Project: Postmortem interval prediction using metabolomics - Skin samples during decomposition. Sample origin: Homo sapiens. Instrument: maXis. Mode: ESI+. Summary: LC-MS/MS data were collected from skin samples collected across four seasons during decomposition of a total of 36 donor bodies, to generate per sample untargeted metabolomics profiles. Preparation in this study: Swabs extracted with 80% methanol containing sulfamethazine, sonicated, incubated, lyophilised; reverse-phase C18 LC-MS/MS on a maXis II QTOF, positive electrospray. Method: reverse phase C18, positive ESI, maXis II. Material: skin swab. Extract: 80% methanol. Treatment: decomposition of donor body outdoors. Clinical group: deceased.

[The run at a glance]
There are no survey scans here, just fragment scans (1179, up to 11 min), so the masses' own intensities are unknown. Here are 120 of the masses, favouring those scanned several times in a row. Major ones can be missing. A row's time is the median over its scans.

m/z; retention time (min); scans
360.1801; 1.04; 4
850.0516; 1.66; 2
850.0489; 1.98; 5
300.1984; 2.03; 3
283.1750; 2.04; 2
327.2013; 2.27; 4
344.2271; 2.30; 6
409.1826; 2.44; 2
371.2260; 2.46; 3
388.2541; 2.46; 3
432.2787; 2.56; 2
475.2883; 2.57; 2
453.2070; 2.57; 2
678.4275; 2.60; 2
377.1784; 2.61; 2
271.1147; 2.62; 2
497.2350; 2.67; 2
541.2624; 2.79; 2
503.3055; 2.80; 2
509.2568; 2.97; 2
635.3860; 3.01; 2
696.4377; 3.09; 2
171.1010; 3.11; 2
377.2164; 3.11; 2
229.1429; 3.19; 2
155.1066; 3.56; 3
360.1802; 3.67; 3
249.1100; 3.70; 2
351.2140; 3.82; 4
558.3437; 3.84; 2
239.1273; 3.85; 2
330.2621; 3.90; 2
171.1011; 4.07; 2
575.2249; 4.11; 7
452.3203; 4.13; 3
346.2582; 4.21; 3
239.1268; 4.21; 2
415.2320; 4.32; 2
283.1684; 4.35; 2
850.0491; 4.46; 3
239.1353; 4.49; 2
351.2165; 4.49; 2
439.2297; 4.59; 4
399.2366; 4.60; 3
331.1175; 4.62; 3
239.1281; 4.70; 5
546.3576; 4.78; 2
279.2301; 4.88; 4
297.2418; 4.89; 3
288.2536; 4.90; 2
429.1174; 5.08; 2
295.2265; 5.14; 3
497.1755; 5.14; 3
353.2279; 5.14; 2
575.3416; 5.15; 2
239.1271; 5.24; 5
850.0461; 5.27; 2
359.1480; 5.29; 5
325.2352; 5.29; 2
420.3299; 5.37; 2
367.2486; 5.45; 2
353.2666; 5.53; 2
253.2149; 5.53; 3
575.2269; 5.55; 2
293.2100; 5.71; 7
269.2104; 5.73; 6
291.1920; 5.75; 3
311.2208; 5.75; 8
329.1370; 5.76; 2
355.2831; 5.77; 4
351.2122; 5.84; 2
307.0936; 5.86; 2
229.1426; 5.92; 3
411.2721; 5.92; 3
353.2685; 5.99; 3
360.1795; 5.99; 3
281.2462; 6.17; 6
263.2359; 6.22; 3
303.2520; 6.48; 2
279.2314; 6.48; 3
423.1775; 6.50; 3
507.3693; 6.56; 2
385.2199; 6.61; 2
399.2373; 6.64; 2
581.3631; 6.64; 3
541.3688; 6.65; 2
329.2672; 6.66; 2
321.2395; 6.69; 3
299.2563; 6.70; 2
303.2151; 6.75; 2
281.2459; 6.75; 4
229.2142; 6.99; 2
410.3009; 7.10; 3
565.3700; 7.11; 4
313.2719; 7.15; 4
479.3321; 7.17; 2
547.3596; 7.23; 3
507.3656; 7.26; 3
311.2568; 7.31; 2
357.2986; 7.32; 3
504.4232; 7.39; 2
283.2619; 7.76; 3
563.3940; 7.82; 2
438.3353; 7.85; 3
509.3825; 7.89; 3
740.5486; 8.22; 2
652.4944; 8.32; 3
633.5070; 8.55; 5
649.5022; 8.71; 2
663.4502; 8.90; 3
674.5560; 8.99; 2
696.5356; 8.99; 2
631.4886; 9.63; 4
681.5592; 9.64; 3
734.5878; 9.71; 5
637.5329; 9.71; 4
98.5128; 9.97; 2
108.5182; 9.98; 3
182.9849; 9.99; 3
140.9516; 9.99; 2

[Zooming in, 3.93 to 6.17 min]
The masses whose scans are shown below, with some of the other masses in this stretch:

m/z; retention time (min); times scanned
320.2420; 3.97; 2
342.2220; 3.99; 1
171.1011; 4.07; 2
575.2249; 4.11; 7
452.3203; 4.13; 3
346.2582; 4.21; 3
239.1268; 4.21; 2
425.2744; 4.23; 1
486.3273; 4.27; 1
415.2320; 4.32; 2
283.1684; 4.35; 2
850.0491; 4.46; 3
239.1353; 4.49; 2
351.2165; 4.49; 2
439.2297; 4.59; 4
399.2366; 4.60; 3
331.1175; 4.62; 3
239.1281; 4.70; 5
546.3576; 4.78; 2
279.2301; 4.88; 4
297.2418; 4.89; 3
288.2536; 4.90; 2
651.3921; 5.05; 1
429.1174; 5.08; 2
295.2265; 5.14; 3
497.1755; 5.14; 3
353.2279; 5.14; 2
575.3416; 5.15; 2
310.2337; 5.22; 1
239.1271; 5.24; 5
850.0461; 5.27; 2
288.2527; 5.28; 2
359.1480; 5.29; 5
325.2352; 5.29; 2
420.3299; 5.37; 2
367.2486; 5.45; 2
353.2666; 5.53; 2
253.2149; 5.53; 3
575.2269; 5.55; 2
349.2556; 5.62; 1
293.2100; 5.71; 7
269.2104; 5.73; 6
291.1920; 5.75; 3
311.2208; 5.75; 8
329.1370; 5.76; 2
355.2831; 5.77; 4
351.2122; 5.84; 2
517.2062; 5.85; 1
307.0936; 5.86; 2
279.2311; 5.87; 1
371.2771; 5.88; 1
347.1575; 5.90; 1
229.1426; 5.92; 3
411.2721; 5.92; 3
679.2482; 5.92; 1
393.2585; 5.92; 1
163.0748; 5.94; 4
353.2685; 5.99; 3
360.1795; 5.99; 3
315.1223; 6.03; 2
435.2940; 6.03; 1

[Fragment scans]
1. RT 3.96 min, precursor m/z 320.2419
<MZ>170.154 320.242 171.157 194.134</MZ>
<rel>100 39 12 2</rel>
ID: [M+H]+ of C16H33NO5; best candidate, uncertain: N-[2-[2-[2-(2-hydroxyethoxy)ethoxy]ethoxy]ethyl]octanamide, CCCCCCCC(=O)NCCOCCOCCOCCO. Likely class: Carboxylic acids and derivatives.
Ranked candidates for C16H33NO5 [M+H]+: N-[2-[2-[2-(2-hydroxyethoxy)ethoxy]ethoxy]ethyl]octanamide, CCCCCCCC(=O)NCCOCCOCCOCCO, p=60%; not listed, p=40%

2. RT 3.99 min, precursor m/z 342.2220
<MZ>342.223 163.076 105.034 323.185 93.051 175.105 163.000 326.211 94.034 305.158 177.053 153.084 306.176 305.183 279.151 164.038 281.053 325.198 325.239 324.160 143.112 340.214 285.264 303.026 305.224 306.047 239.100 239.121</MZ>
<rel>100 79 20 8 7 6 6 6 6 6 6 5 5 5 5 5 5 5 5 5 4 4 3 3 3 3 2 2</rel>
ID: Appears at about the same time as scan 1, and together they fit one molecule, C16H33NO5, as [M+H]+ there and [M+Na]+ here. [M+Na]+ of C16H33NO5; best candidate, uncertain: N-[2-[2-[2-(2-hydroxyethoxy)ethoxy]ethoxy]ethyl]octanamide, CCCCCCCC(=O)NCCOCCOCCOCCO. This ion alone may not settle the call.

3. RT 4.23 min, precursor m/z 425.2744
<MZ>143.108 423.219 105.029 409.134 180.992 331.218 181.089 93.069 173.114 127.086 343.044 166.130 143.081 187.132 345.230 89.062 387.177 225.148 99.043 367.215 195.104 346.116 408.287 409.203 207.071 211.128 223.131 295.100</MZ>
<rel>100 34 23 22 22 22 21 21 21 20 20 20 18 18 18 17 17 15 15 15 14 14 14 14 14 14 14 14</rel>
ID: Fragments with one fitting formula: 89.062 C4H9O2+. Possible markers: 89.062 (polyethylene glycol unit).

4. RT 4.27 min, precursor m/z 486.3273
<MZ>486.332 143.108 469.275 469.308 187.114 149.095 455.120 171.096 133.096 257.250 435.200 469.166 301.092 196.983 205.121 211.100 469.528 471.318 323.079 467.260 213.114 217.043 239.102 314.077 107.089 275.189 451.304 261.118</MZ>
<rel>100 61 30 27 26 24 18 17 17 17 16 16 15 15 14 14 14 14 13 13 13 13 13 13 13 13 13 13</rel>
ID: Fragments with one fitting formula: 143.108 C8H15O2+, 133.096 C5H13N2O2+.

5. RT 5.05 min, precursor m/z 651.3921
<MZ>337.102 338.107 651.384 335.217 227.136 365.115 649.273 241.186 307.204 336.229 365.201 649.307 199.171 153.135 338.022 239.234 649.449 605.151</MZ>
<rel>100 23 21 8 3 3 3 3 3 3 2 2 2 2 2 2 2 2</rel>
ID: Best ion formula, uncertain: C30H60NaO13+. This ion alone may not settle the call.

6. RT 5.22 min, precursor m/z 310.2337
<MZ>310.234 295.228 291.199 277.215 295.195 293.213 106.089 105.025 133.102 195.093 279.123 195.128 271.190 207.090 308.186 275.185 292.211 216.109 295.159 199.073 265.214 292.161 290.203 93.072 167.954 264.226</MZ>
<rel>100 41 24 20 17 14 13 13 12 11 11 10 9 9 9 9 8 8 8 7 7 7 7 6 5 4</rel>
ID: Mass differences fit CH3NO to 265.214. Fragments with one fitting formula: 133.102 C10H13+.

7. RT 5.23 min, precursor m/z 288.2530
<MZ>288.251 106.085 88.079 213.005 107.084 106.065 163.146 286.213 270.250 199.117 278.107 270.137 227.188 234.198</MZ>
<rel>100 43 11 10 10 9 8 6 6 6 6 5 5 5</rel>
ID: [M+H]+ of C16H33NO3; a weak lead is Lauryl diethanolamide, CCCCCCCCCCCC(=O)N(CCO)CCO or something close to it.
Ranked candidates for C16H33NO3 [M+H]+: Lauryl diethanolamide, CCCCCCCCCCCC(=O)N(CCO)CCO, p=43%; not listed, p=57%

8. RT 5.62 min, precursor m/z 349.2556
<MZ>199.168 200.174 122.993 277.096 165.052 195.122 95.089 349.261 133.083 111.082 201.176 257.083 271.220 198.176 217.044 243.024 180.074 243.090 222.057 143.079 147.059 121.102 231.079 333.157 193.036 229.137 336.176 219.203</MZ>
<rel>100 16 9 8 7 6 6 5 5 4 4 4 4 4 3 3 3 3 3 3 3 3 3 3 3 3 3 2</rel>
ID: Ranked ion formulas (unconfirmed): C18H37O6+ 0.13.

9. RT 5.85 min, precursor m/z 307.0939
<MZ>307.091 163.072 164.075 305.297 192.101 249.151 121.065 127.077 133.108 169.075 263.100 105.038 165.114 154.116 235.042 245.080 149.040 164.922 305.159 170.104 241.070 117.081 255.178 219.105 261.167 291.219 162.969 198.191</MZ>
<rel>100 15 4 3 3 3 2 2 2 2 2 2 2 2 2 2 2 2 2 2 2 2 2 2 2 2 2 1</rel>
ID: Best ion formula, uncertain: C17H16NaO4+. A better scan would help confirm this.

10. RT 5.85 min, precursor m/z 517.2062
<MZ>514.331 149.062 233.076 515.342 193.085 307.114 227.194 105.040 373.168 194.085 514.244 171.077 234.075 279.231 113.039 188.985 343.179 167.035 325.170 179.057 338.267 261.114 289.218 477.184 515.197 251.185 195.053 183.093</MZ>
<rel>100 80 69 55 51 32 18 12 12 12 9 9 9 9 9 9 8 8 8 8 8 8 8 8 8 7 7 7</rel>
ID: Best ion formula, uncertain: C27H33O10+. A better scan would help confirm this. Much of the strong signal is not assigned to this ion.

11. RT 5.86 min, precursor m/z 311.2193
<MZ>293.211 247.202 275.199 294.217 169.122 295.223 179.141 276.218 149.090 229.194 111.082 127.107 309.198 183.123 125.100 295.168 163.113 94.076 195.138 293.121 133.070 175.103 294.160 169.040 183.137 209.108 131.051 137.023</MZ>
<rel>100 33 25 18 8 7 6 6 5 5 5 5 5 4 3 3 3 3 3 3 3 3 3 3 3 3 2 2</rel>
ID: Mass differences fit H2O to 293.211, 2 H2O to 275.199, CH2O2 + H2O to 247.202. C18H31O4+; most likely C18H30O4 as [M+H]+. No structure assigned.

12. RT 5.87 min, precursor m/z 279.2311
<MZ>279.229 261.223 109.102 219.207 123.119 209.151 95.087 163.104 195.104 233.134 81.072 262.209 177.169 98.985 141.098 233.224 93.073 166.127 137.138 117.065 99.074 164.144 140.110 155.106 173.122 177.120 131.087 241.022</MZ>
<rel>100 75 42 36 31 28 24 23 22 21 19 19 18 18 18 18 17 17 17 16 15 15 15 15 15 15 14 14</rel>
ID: Mass differences fit H2O to 261.223, CH2O2 to 233.224. The ion is C18H31O2+. Much of the strong signal is not assigned to this ion.

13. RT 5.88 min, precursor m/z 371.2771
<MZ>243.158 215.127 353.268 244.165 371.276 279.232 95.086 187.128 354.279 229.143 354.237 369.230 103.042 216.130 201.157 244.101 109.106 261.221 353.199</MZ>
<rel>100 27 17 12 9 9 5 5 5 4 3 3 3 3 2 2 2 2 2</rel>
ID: Mass differences fit H2O to 353.268. Best ion formula, uncertain: C21H39O5+. A better scan would help confirm this.

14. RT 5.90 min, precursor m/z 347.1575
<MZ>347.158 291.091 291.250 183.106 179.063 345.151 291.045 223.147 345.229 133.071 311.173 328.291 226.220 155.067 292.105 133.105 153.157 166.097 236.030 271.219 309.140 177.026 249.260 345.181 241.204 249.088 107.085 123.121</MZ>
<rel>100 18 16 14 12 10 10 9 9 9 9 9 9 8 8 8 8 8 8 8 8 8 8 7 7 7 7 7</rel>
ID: Best ion formula, uncertain: C14H29NaO6P+. This ion alone may not settle the call.

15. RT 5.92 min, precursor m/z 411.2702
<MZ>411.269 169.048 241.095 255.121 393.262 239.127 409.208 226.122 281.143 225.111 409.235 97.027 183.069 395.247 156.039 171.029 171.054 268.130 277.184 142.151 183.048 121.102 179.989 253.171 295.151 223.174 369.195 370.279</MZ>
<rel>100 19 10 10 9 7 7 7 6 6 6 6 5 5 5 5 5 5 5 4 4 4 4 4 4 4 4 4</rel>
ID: Mass differences fit H2O to 393.262. Fragments with one fitting formula: 121.102 C9H13+.

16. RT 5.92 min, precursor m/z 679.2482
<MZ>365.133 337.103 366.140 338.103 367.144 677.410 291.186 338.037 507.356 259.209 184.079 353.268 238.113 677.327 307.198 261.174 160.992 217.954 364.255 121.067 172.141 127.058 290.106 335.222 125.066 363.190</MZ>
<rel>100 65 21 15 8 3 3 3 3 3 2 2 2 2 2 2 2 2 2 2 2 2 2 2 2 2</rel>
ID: No confident match or formula.

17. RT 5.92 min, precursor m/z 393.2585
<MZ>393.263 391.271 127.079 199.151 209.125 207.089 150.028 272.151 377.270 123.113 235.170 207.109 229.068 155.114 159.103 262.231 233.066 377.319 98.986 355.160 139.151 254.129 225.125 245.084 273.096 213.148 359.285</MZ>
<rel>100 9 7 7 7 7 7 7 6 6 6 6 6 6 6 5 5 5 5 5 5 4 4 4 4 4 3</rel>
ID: Best ion formula, uncertain: C21H38NaO5+. This ion alone may not settle the call.

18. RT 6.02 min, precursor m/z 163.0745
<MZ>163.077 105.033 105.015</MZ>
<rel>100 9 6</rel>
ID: The ion is C10H11O2+. A better scan would help confirm this.
Ranked candidates: Benzoylacetone, CC(=O)CC(=O)c1ccccc1 as [M+H]+, p=21%; Allyl benzoate, C=CCOC(=O)c1ccccc1 as [M+H]+, p=9%; 3-hydroxypropyl benzoate, O=C(OCCCO)c1ccccc1 as [M+H-H2O]+, p=8%; not listed, p=62%

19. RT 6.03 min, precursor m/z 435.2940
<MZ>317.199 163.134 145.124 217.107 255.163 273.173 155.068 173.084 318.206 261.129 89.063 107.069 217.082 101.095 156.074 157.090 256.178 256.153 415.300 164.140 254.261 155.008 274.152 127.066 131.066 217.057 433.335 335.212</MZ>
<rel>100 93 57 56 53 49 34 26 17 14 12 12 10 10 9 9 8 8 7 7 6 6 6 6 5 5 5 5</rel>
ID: [M+H]+ of C22H42O8; a weak lead is Bis[2-(2-butoxyethoxy)ethyl] hexandioate, CCCCOCCOCCOC(=O)CCCCC(=O)OCCOCCOCCCC or something close to it. A better scan would help confirm this.
Ranked candidates for C22H42O8 [M+H]+: Bis[2-(2-butoxyethoxy)ethyl] hexandioate, CCCCOCCOCCOC(=O)CCCCC(=O)OCCOCCOCCCC, p=17%; CCCCCCCCCCCC(=O)OCC(O)C1OCC(OCCO)C1OCCO, p=8%; bis[2-(4-ethoxybutoxy)ethyl] hexanedioate, CCOCCCCOCCOC(=O)CCCCC(=O)OCCOCCCCOCC, p=4%; not listed, p=71%

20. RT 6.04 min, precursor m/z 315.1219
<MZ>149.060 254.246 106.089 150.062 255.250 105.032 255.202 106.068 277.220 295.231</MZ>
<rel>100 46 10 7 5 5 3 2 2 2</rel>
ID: [M+H]+ of C18H18O5; a weak lead is Diethylene glycol dibenzoate, O=C(OCCOCCOC(=O)c1ccccc1)c1ccccc1 or something close to it.
Ranked candidates for C18H18O5 [M+H]+: Diethylene glycol dibenzoate, O=C(OCCOCCOC(=O)c1ccccc1)c1ccccc1, p=43%; not listed, p=57%

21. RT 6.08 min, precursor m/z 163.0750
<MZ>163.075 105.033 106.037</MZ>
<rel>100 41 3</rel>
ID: The ion is C10H11O2+.
Ranked candidates: Allyl benzoate, C=CCOC(=O)c1ccccc1 as [M+H]+, p=38%; Benzoylacetone, CC(=O)CC(=O)c1ccccc1 as [M+H]+, p=11%; 3-hydroxypropyl benzoate, O=C(OCCCO)c1ccccc1 as [M+H-H2O]+, p=6%; not listed, p=45%

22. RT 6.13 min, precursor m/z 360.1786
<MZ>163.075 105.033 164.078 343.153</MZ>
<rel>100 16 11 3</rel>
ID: [M+NH4]+ of C20H22O5; best candidate, uncertain: Di(propylene glycol) dibenzoate, CC(COCC(C)OC(=O)c1ccccc1)OC(=O)c1ccccc1. Likely class: Benzene and substituted derivatives.
Ranked candidates for C20H22O5 [M+NH4]+: Di(propylene glycol) dibenzoate, CC(COCC(C)OC(=O)c1ccccc1)OC(=O)c1ccccc1, p=63%; 2-(2-benzoyloxypropoxy)propyl benzoate, CC(COC(=O)c1ccccc1)OCC(C)OC(=O)c1ccccc1, p=14%; 2-(1-benzoyloxypropan-2-yloxy)propyl benzoate, CC(COC(=O)c1ccccc1)OC(C)COC(=O)c1ccccc1, p=6%; 3-(3-benzoyloxypropoxy)propyl benzoate, O=C(OCCCOCCCOC(=O)c1ccccc1)c1ccccc1, p=4%; not listed, p=13%

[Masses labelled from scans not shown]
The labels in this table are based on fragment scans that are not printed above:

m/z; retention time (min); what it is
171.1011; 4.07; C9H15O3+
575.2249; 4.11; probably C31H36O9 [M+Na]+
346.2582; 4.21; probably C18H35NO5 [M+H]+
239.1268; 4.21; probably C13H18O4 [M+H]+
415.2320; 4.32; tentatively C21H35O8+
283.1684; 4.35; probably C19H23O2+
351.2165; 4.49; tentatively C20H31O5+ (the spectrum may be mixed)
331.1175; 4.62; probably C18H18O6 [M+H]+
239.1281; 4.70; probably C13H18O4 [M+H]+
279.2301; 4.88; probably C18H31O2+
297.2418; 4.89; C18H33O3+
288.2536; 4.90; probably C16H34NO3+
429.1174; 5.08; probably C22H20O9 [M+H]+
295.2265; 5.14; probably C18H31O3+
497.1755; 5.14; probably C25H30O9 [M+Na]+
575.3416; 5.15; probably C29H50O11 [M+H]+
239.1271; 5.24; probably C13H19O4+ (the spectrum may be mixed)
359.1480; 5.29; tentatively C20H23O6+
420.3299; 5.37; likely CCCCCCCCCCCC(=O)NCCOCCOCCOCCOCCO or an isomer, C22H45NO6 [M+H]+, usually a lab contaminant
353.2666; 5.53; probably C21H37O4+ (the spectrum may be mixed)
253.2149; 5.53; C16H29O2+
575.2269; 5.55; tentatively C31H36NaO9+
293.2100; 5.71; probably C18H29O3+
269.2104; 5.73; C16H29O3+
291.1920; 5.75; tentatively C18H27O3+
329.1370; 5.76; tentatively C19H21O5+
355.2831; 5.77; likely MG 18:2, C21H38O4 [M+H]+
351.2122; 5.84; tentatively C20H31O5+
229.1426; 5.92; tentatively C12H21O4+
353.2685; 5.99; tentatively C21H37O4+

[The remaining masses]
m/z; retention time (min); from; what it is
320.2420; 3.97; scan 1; tentatively N-[2-[2-[2-(2-hydroxyethoxy)ethoxy]ethoxy]ethyl]octanamide, C16H33NO5 [M+H]+, usually a lab contaminant
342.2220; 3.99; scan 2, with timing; probably [M+Na]+ of the molecule that gives 320.2420 (C16H33NO5), usually a lab contaminant
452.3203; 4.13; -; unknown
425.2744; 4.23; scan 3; unknown
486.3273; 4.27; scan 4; unknown
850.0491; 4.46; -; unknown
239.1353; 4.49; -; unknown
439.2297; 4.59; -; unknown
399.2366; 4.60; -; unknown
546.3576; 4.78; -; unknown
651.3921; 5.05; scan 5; tentatively C30H60NaO13+
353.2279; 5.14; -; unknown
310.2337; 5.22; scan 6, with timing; probably [M+Na]+ of the molecule that gives 288.2527 (tentatively Lauryl diethanolamide or an isomer), usually a lab contaminant
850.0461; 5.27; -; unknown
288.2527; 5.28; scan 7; tentatively Lauryl diethanolamide or an isomer, C16H33NO3 [M+H]+, usually a lab contaminant
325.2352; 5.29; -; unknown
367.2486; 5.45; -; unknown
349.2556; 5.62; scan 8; unknown
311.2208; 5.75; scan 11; probably C18H30O4 [M+H]+
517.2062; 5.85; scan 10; tentatively C27H33O10+ (the spectrum may be mixed)
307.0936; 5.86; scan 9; tentatively C17H16NaO4+
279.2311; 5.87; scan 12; probably C18H31O2+ (the spectrum may be mixed)
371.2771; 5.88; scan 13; tentatively C21H39O5+
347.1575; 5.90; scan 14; tentatively C14H29NaO6P+
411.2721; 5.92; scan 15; unknown
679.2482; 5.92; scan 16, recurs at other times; unknown (perhaps background, or a peak's tail)
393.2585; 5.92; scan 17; tentatively C21H38NaO5+
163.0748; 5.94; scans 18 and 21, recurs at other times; probably C10H11O2+ (perhaps background, or a peak's tail)
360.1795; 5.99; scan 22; tentatively Di(propylene glycol) dibenzoate, C20H22O5 [M+NH4]+, usually a lab contaminant
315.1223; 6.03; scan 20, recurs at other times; tentatively Diethylene glycol dibenzoate or an isomer, C18H18O5 [M+H]+, usually a lab contaminant (perhaps background, or a peak's tail)
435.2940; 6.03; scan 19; tentatively Bis[2-(2-butoxyethoxy)ethyl] hexandioate or an isomer, C22H42O8 [M+H]+, usually a lab contaminant

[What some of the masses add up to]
- At 3.97 min, 2 masses probably come from one molecule, tentatively N-[2-[2-[2-(2-hydroxyethoxy)ethoxy]ethoxy]ethyl]octanamide (C16H33NO5), usually a lab contaminant: 320.2420 [M+H]+ and 342.2220 [M+Na]+.
- At 5.28 min, 2 masses probably come from one molecule, tentatively Lauryl diethanolamide or an isomer (C16H33NO3), usually a lab contaminant: 288.2527 [M+H]+ and 310.2337 [M+Na]+.